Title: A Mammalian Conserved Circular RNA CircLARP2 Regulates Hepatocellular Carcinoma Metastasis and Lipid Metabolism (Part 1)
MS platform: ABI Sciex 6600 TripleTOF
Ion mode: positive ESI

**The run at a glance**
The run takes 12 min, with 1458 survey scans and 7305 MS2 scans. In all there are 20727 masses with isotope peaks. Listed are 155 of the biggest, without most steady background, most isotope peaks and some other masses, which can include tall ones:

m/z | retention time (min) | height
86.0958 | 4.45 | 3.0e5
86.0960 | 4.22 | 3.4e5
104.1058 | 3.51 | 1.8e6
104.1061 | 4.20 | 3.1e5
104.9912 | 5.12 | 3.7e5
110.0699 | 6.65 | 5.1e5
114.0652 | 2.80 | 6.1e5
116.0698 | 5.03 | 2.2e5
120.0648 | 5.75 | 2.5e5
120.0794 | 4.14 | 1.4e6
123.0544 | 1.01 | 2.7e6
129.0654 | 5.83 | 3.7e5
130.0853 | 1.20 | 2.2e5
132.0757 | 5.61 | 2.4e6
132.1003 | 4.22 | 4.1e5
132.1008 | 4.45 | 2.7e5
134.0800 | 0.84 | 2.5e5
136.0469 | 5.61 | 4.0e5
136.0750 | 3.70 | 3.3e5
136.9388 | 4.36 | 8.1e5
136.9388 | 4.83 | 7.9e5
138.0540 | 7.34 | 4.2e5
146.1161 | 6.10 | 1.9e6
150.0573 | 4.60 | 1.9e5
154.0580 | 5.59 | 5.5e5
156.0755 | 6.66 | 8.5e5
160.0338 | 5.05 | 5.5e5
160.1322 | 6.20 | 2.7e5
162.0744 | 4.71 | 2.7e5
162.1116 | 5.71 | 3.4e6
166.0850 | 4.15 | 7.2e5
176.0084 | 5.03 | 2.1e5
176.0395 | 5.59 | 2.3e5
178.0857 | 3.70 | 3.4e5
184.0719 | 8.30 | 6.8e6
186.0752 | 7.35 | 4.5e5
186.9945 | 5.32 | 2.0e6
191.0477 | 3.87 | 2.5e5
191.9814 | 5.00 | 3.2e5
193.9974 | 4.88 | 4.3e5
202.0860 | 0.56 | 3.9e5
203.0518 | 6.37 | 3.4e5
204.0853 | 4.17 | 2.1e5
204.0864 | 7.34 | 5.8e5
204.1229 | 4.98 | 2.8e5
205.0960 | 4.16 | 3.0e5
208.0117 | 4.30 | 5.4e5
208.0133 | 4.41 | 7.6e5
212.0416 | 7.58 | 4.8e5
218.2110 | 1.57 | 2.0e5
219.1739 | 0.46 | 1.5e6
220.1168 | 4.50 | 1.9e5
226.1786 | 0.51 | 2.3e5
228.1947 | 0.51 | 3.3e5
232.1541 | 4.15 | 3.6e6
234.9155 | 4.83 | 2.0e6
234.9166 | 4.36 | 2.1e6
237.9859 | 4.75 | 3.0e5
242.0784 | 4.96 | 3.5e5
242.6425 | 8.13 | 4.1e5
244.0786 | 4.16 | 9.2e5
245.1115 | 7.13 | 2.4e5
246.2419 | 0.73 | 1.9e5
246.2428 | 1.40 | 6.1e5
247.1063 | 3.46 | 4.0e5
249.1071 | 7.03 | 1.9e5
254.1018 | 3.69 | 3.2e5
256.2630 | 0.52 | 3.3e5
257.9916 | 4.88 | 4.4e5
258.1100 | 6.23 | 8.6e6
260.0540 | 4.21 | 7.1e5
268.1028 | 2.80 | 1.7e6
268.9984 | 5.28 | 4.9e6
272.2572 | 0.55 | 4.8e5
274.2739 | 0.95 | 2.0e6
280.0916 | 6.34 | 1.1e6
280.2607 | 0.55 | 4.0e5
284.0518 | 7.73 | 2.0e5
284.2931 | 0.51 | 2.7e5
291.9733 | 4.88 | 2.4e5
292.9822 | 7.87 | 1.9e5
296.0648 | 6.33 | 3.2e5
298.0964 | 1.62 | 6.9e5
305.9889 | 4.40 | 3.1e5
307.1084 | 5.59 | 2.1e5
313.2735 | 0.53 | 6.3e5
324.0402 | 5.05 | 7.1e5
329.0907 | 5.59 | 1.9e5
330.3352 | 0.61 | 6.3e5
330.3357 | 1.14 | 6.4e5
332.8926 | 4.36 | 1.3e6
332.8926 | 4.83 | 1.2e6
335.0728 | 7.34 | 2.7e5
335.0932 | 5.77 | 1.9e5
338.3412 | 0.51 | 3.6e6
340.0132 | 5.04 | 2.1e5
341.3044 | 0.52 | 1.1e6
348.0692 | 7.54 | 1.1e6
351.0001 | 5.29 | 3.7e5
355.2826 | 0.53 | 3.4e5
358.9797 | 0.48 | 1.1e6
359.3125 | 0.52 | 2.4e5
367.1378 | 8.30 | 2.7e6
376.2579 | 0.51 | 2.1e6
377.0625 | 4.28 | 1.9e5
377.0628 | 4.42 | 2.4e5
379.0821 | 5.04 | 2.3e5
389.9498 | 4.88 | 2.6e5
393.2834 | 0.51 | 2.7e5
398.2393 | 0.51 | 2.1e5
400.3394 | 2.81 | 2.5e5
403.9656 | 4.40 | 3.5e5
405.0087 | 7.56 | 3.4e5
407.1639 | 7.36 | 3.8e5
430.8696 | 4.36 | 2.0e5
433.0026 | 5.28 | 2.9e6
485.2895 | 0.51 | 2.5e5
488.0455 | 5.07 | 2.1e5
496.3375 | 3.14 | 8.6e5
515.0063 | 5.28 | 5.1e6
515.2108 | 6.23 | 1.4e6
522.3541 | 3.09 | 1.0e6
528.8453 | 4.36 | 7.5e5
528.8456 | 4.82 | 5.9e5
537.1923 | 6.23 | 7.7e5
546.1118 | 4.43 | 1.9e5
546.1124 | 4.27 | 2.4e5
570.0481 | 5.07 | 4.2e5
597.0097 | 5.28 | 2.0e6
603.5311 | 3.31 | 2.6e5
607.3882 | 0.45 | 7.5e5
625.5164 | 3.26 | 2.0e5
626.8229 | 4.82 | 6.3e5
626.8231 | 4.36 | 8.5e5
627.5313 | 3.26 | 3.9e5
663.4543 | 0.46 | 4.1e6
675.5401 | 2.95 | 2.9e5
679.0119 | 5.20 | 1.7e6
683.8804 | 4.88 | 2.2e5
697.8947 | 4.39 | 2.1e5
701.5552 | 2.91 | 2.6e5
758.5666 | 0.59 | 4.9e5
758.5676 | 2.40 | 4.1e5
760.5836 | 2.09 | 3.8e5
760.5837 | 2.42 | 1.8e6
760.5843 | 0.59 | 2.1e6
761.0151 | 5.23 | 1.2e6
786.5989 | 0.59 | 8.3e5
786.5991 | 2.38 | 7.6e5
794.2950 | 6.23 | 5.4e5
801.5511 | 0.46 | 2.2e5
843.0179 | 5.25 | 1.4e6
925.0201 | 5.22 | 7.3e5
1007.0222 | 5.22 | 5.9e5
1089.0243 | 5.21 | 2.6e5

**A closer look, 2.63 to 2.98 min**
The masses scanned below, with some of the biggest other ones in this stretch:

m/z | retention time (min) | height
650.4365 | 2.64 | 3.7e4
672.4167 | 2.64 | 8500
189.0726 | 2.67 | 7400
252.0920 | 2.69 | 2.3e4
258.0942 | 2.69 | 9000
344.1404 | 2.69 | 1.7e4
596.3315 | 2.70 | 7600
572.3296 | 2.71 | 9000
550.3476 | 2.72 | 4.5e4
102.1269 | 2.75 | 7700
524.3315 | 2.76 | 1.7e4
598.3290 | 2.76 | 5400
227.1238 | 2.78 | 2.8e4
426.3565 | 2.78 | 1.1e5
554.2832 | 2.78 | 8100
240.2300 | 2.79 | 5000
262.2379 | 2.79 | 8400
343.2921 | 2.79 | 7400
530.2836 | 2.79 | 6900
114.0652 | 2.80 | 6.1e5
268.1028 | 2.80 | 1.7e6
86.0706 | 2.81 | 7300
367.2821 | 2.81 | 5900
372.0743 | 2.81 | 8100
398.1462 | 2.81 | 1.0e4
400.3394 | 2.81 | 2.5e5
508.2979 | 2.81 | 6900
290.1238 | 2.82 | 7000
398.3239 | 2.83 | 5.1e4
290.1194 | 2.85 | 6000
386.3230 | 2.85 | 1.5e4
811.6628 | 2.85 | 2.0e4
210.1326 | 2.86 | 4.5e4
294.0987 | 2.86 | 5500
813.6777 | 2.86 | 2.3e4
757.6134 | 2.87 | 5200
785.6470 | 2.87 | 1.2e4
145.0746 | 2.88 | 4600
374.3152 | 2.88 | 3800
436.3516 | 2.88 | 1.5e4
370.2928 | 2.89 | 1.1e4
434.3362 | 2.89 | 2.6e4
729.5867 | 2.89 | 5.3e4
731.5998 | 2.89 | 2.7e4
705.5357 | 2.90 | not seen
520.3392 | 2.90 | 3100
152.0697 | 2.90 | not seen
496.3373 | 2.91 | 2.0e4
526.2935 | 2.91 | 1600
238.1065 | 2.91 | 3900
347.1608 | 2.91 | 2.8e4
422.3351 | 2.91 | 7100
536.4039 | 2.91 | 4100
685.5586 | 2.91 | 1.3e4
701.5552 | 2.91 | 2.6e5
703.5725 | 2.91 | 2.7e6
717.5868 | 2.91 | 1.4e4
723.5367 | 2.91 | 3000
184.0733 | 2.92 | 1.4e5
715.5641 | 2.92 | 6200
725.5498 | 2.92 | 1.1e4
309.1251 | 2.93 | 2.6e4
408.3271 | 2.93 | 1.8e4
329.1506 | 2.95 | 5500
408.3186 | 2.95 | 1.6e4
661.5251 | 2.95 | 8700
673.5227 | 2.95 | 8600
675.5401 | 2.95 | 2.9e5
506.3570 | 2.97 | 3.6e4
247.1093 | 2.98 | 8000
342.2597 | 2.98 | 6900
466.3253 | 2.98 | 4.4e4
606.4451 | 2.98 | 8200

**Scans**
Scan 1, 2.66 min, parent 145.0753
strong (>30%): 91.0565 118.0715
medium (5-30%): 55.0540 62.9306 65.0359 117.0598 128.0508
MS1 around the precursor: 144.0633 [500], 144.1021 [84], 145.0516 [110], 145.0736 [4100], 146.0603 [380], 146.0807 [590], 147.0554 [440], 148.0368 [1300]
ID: Ion formula probably C9H9N2+. This scan alone may not settle the call. Some main peaks are unassigned, so the spectrum may be mixed.

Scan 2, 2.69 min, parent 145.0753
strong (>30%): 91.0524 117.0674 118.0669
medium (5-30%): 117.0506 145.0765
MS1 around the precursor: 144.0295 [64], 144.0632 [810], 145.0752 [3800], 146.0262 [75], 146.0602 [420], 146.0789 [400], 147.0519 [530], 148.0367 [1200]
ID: Ion formula probably C9H9N2+. Some main peaks are unassigned, so the spectrum may be mixed.

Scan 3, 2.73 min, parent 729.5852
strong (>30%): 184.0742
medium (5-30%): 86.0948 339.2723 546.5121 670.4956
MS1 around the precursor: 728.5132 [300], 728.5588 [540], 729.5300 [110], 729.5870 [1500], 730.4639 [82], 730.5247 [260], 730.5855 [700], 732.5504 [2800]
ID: Level 3: SM 36:2;O2 | C41H81N2O6P | [M+H]+.
Peak assignments:
- m/z 86.0948 C5H12N+

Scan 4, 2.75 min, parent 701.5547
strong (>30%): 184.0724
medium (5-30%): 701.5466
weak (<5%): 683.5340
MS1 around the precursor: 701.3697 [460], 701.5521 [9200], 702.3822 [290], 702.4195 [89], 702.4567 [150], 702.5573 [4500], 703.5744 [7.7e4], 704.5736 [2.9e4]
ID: Level 3: SM 34:2;O2 | C39H77N2O6P | [M+H]+.
Peak assignments:
- m/z 184.0724 C5H15NO4P+

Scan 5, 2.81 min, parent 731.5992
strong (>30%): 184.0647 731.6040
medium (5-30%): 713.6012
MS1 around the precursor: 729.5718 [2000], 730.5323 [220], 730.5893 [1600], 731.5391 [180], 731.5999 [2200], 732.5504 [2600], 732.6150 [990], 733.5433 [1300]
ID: A weak lead: SM 36:2;O2, C41H81N2O6P, [M+H]+. The selected precursor is its M+2 isotope peak.

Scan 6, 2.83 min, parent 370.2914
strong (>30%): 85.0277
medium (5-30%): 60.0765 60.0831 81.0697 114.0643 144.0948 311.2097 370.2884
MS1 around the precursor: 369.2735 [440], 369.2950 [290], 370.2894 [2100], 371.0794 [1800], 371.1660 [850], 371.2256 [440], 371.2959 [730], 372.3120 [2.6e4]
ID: Ion formula probably C21H40NO4+.
Peak assignments:
- m/z 81.0697 C6H9+
- m/z 85.0277 C4H5O2+

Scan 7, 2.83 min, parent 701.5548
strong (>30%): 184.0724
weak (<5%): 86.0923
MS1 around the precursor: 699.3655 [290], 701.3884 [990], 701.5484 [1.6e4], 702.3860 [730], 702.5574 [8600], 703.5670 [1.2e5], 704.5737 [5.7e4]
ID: [M+H]+ of SM 34:2;O2, C39H77N2O6P (rule-based lipid annotation). Sum composition; the individual chains are not resolved.
Peak assignments:
- m/z 184.0724 C5H15NO4P+

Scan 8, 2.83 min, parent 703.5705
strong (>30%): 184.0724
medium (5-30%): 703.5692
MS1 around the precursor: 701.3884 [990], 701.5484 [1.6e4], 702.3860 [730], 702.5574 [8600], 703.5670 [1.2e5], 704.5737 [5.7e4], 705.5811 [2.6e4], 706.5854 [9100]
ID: A weak lead: SM 34:2;O2, C39H77N2O6P, [M+H]+. The selected precursor is its M+2 isotope peak.

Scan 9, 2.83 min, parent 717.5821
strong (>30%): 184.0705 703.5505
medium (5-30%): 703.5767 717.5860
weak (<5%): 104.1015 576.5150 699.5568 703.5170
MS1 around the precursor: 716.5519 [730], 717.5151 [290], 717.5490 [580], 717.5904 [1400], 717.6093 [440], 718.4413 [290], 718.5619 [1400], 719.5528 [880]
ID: Ion formula C40H82N2O6P+; adduct and structure open. This scan alone may not settle the call.

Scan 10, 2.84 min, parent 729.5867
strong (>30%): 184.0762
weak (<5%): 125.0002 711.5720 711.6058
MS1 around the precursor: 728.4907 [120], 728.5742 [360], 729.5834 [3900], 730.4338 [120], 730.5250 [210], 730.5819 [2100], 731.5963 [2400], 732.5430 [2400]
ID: Likely the lipid SM 36:2;O2 (C41H81N2O6P, [M+H]+).
Peak assignments:
- m/z 184.0762 C12H10NO+

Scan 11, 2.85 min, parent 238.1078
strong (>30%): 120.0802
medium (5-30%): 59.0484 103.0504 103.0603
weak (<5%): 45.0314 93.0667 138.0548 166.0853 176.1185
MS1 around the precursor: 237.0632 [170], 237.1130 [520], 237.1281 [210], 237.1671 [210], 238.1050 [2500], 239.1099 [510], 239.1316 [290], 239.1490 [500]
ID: [M+H]+ of C12H15NO4, probably N-lactoyl-phenylalanine, CC(O)C(=O)NC(Cc1ccccc1)C(=O)O. Likely class: Carboxylic acids and derivatives.
Peak assignments:
- m/z 59.0484 C3H7O+ (C9H9NO3 lost)
- m/z 120.0802 C8H10N+ phenylalanine immonium
Chance of each structure for C12H15NO4 [M+H]+:
- N-lactoyl-phenylalanine, CC(O)C(=O)NC(Cc1ccccc1)C(=O)O, p=0.90
- other, p=0.10

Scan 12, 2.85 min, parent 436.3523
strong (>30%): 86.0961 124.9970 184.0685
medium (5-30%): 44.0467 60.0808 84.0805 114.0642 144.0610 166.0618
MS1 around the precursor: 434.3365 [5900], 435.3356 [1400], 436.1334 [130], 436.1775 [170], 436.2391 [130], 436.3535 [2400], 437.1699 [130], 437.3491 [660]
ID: Ion formula probably C23H51NO4P+.

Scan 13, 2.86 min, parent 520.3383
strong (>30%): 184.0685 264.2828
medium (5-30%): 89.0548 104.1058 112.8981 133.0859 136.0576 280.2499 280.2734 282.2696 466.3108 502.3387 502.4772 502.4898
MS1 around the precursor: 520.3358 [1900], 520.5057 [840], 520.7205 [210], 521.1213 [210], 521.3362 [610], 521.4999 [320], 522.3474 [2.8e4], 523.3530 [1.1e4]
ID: Ion formula C26H51NO7P+; adduct and structure open. Some main peaks are unassigned, so the spectrum may be mixed.

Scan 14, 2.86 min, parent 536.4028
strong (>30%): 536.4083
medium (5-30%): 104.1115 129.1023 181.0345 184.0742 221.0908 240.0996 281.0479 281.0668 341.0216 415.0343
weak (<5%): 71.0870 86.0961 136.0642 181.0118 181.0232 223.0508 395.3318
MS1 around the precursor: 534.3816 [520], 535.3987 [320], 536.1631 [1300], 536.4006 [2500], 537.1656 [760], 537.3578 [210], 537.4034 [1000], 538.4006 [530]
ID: Ion formula probably C28H59NO6P+. This scan alone may not settle the call.

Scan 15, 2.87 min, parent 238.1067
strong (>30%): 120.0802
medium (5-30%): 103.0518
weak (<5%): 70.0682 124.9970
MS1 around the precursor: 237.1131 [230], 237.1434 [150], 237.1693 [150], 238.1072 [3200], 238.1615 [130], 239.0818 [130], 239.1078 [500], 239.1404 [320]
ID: [M+H]+ of C12H15NO4, probably N-lactoyl-phenylalanine, CC(O)C(=O)NC(Cc1ccccc1)C(=O)O. Likely class: Carboxylic acids and derivatives. This scan alone may not settle the call.
Peak assignments:
- m/z 120.0802 C8H10N+ phenylalanine immonium
Chance of each structure for C12H15NO4 [M+H]+:
- N-lactoyl-phenylalanine, CC(O)C(=O)NC(Cc1ccccc1)C(=O)O, p=0.86
- other, p=0.14

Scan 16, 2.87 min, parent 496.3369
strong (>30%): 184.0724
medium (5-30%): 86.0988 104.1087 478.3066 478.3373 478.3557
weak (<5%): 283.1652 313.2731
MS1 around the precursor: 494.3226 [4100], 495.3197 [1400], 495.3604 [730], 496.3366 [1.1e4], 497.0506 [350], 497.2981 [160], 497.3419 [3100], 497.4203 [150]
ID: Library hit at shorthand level: LPC 16:0 | C24H51NO7P | [M]+. Belongs to lysophosphatidylcholine.
Peak assignments:
- m/z 184.0724 C5H15NO4P+
- m/z 313.2731 C19H37O3+ (C5H14NO4P lost)

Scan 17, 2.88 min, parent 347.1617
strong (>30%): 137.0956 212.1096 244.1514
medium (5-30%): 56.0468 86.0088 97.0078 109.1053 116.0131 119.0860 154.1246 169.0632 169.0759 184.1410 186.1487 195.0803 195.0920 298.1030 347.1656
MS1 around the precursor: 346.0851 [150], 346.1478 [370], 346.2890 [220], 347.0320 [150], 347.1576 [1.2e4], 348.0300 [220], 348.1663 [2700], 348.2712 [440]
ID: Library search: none. No confident formula. By mass alone: 119.0860 C9H11+.

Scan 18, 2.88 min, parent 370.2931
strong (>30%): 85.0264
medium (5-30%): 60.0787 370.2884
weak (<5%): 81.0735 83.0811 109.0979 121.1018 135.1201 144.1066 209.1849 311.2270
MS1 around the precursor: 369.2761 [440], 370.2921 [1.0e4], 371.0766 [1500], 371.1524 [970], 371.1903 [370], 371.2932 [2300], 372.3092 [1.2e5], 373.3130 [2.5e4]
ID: Ion formula probably C21H40NO4+. This scan alone may not settle the call. Some main peaks are unassigned, so the spectrum may be mixed.

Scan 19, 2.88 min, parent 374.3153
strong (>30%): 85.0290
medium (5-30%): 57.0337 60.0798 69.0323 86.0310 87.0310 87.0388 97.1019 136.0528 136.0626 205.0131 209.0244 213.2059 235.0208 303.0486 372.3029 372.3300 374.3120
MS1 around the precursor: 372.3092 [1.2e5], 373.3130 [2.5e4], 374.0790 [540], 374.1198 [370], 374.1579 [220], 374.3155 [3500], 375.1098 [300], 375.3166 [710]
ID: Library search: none. No confident formula. By mass alone: 97.1019 C7H13+, 85.0290 C4H5O2+, 60.0798 C3H10N+, 57.0337 C3H5O+.

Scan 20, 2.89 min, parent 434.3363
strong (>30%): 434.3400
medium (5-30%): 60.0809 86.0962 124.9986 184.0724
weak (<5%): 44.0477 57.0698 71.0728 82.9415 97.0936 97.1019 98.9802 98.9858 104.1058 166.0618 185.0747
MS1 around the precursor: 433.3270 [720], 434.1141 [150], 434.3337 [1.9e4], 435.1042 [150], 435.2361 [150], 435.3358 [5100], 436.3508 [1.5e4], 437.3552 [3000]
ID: Likely formula C23H48NO4P ([M+H]+, ion C23H49NO4P+). Likely class: Organonitrogen compounds.
Peak assignments:
- m/z 57.0698 C4H9+
- m/z 60.0809 C3H10N+
- m/z 86.0962 C5H12N+
- m/z 124.9986 C2H6O4P+
- m/z 166.0618 C5H13NO3P+
- m/z 184.0724 C5H15NO4P+
- m/z 434.3400 precursor

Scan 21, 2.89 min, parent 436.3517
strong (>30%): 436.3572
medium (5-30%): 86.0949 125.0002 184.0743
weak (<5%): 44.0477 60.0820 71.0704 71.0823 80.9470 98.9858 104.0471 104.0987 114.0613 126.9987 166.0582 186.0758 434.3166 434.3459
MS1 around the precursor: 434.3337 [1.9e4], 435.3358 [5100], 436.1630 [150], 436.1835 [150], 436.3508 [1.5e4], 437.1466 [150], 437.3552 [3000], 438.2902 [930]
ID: Tentatively 2-[hydroxy(octadecoxy)phosphoryl]oxyethyl-trimethylazanium, CCCCCCCCCCCCCCCCCCOP(=O)([O-])OCC[N+](C)(C)C or a related isomer (C23H50NO4P, [M+H]+). Likely class: Organonitrogen compounds.
Peak assignments:
- m/z 60.0820 C3H10N+
- m/z 86.0949 C5H12N+
- m/z 125.0002 C2H6O4P+
- m/z 436.3572 precursor

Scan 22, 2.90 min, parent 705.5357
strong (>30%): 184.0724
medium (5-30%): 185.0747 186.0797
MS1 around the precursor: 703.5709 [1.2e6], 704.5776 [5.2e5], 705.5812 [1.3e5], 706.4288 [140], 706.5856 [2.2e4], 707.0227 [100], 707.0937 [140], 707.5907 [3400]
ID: Ion formula probably C39H75N2NaO5P+. Another ion of the same compound would help confirm this.

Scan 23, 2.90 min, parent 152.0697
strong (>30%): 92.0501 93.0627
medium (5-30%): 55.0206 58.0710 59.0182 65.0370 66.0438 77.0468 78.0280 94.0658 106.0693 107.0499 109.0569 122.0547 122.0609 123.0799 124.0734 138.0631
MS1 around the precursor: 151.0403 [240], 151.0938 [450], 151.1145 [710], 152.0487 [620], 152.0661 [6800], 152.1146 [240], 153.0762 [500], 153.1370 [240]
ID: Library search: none. No confident formula. By mass alone: 122.0609 C7H8NO+, 107.0499 C7H7O+, 92.0501 C6H6N+.

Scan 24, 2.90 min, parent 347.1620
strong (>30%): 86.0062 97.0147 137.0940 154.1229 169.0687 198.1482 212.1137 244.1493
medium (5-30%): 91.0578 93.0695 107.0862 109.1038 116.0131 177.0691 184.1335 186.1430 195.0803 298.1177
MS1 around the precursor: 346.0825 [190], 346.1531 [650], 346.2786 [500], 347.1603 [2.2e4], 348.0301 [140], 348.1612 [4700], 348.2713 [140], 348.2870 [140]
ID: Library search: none. No confident formula. By mass alone: 107.0862 C8H11+, 93.0695 C7H9+.

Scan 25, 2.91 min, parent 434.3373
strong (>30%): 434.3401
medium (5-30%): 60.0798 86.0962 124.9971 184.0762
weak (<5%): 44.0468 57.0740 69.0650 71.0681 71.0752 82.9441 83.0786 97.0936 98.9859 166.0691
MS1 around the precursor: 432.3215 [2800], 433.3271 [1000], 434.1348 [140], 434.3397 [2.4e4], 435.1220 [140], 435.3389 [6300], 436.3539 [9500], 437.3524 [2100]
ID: Ion formula probably C23H49NO4P+. This scan alone may not settle the call.

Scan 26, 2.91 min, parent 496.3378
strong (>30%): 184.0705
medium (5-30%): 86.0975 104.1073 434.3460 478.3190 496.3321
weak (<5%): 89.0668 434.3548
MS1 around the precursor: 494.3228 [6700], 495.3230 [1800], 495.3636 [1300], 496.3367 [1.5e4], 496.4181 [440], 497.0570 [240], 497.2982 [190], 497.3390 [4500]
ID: Ion formula C24H51NO7P+; adduct and structure open. Possibly formed in the source.

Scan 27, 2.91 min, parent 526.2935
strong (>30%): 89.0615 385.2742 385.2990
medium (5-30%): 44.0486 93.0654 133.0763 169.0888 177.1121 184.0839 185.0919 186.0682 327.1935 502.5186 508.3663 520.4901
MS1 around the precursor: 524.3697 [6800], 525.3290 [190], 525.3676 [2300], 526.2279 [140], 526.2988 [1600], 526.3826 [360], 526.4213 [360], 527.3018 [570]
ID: Level 3: LPE 22:6 | C27H44NO7P | [M+H]+.
Peak assignments:
- m/z 44.0486 C2H6N+
- m/z 185.0919 C6H18O4P+
- m/z 385.2742 C25H37O3+ (C2H8NO4P lost)

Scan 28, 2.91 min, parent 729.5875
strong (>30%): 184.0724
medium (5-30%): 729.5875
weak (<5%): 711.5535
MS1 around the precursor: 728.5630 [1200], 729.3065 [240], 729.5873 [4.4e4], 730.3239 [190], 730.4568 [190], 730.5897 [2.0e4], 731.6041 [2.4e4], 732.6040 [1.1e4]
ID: Likely the lipid SM 36:2;O2 (C41H81N2O6P, [M+H]+).
Peak assignments:
- m/z 184.0724 C5H15NO4P+
- m/z 729.5875 precursor

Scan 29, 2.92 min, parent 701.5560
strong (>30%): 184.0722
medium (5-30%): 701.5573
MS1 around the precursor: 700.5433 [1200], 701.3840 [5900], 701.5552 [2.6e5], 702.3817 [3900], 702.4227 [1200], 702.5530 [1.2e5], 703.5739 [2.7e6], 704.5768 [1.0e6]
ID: Likely formula C39H77N2O6P ([M+H]+, ion C39H78N2O6P+). This scan alone may not settle the call.
Peak assignments:
- m/z 184.0722 C5H15NO4P+
- m/z 701.5573 precursor

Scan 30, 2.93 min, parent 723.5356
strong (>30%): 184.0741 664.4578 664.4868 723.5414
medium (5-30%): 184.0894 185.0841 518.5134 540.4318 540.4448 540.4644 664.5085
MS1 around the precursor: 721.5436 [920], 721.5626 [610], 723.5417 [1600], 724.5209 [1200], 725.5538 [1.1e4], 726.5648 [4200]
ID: Appears at about the same time as scan 4, and the two masses fit one molecule, C39H77N2O6P, as [M+H]+ there and [M+Na]+ here. The ion is then C39H77N2NaO6P+.

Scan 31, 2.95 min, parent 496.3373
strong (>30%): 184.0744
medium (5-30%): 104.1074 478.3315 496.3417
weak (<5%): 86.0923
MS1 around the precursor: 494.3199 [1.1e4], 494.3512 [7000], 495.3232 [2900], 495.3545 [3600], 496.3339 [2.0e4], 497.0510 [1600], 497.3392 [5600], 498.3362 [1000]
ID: Fragments are those of a lysophosphatidylcholine. Mass fits LPC 16:0, C24H50NO7P, as [M+H]+.
Peak assignments:
- m/z 104.1074 C5H14NO+
- m/z 478.3315 C24H49NO6P+ (H2O lost)
- m/z 496.3417 precursor

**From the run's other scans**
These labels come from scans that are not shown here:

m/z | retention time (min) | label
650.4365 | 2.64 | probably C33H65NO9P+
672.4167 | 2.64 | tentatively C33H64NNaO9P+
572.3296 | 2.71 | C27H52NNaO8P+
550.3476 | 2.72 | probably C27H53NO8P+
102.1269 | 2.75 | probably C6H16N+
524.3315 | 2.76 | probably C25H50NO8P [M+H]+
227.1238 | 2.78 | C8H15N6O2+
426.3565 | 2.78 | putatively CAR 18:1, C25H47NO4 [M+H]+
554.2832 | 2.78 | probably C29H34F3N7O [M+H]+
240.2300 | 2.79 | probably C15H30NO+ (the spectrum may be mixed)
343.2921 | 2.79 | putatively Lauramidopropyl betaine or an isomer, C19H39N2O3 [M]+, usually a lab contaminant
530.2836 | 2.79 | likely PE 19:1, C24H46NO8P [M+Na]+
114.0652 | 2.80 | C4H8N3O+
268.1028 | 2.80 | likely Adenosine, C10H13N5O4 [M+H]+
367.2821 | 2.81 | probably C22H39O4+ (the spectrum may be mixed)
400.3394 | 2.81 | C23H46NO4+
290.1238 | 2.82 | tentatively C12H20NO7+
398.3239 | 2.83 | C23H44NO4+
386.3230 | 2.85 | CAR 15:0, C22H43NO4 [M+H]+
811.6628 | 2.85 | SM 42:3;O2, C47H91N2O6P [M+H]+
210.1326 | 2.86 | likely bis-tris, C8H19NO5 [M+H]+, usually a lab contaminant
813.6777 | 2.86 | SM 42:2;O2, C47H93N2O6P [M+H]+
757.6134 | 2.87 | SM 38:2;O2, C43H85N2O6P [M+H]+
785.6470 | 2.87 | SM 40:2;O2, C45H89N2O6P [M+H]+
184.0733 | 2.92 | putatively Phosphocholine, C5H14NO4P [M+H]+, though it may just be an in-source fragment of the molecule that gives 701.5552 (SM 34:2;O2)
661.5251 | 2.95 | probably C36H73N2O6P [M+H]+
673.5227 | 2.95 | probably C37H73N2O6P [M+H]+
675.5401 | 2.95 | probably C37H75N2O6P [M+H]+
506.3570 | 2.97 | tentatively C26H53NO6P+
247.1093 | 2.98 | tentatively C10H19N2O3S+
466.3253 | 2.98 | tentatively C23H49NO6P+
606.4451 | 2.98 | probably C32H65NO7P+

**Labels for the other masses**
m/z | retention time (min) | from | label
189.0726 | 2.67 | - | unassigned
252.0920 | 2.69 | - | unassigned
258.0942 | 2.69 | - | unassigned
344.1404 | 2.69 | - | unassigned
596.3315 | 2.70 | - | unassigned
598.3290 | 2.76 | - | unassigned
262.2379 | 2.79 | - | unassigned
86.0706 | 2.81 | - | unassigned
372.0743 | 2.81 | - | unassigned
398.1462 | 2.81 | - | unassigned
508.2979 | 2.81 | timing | probably [M+H]+ of the molecule that gives 530.2836 (likely PE 19:1)
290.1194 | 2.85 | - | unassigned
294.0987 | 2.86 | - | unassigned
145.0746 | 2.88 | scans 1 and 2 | tentatively C9H9N2+ (the spectrum may be mixed)
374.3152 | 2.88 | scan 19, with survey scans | probably an isotope peak of 372.3092
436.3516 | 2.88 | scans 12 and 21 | tentatively 2-[hydroxy(octadecoxy)phosphoryl]oxyethyl-trimethylazanium or an isomer, C23H50NO4P [M+H]+, usually a lab contaminant
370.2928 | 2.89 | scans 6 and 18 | tentatively C21H40NO4+
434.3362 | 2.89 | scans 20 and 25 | probably C23H48NO4P [M+H]+
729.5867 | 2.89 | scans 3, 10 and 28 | SM 36:2;O2, C41H81N2O6P [M+H]+
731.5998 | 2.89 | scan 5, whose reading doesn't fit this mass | unassigned
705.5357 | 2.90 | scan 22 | tentatively C39H75N2NaO5P+ (not in the survey scan, so doubtful)
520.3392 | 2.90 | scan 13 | probably C26H51NO7P+ (the spectrum may be mixed)
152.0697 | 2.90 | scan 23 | unassigned
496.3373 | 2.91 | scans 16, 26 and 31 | putatively LPC 16:0, C24H51NO7P [M]+
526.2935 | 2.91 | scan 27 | LPE 22:6, C27H44NO7P [M+H]+
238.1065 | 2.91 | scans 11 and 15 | likely N-lactoyl-phenylalanine, C12H15NO4 [M+H]+
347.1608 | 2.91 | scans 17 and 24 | unassigned
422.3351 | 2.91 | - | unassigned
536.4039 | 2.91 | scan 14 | tentatively C28H59NO6P+
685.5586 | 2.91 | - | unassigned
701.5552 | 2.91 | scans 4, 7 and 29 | SM 34:2;O2, C39H77N2O6P [M+H]+
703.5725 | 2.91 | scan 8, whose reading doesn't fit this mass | unassigned
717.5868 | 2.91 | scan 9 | probably C40H82N2O6P+
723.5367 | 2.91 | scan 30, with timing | probably [M+Na]+ of the molecule that gives 701.5552 (SM 34:2;O2)
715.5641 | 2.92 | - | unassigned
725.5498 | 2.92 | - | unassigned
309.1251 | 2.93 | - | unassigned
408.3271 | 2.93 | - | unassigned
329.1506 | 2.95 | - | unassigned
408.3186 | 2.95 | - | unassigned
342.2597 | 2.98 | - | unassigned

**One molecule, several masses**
- At 2.79 min, 2 masses probably come from one molecule, likely PE 19:1 (C24H46NO8P): 530.2836 [M+Na]+ and 508.2979 [M+H]+.
- At 2.91 min, 2 masses probably come from one molecule, SM 34:2;O2 (C39H77N2O6P): 701.5552 [M+H]+ and 723.5367 [M+Na]+.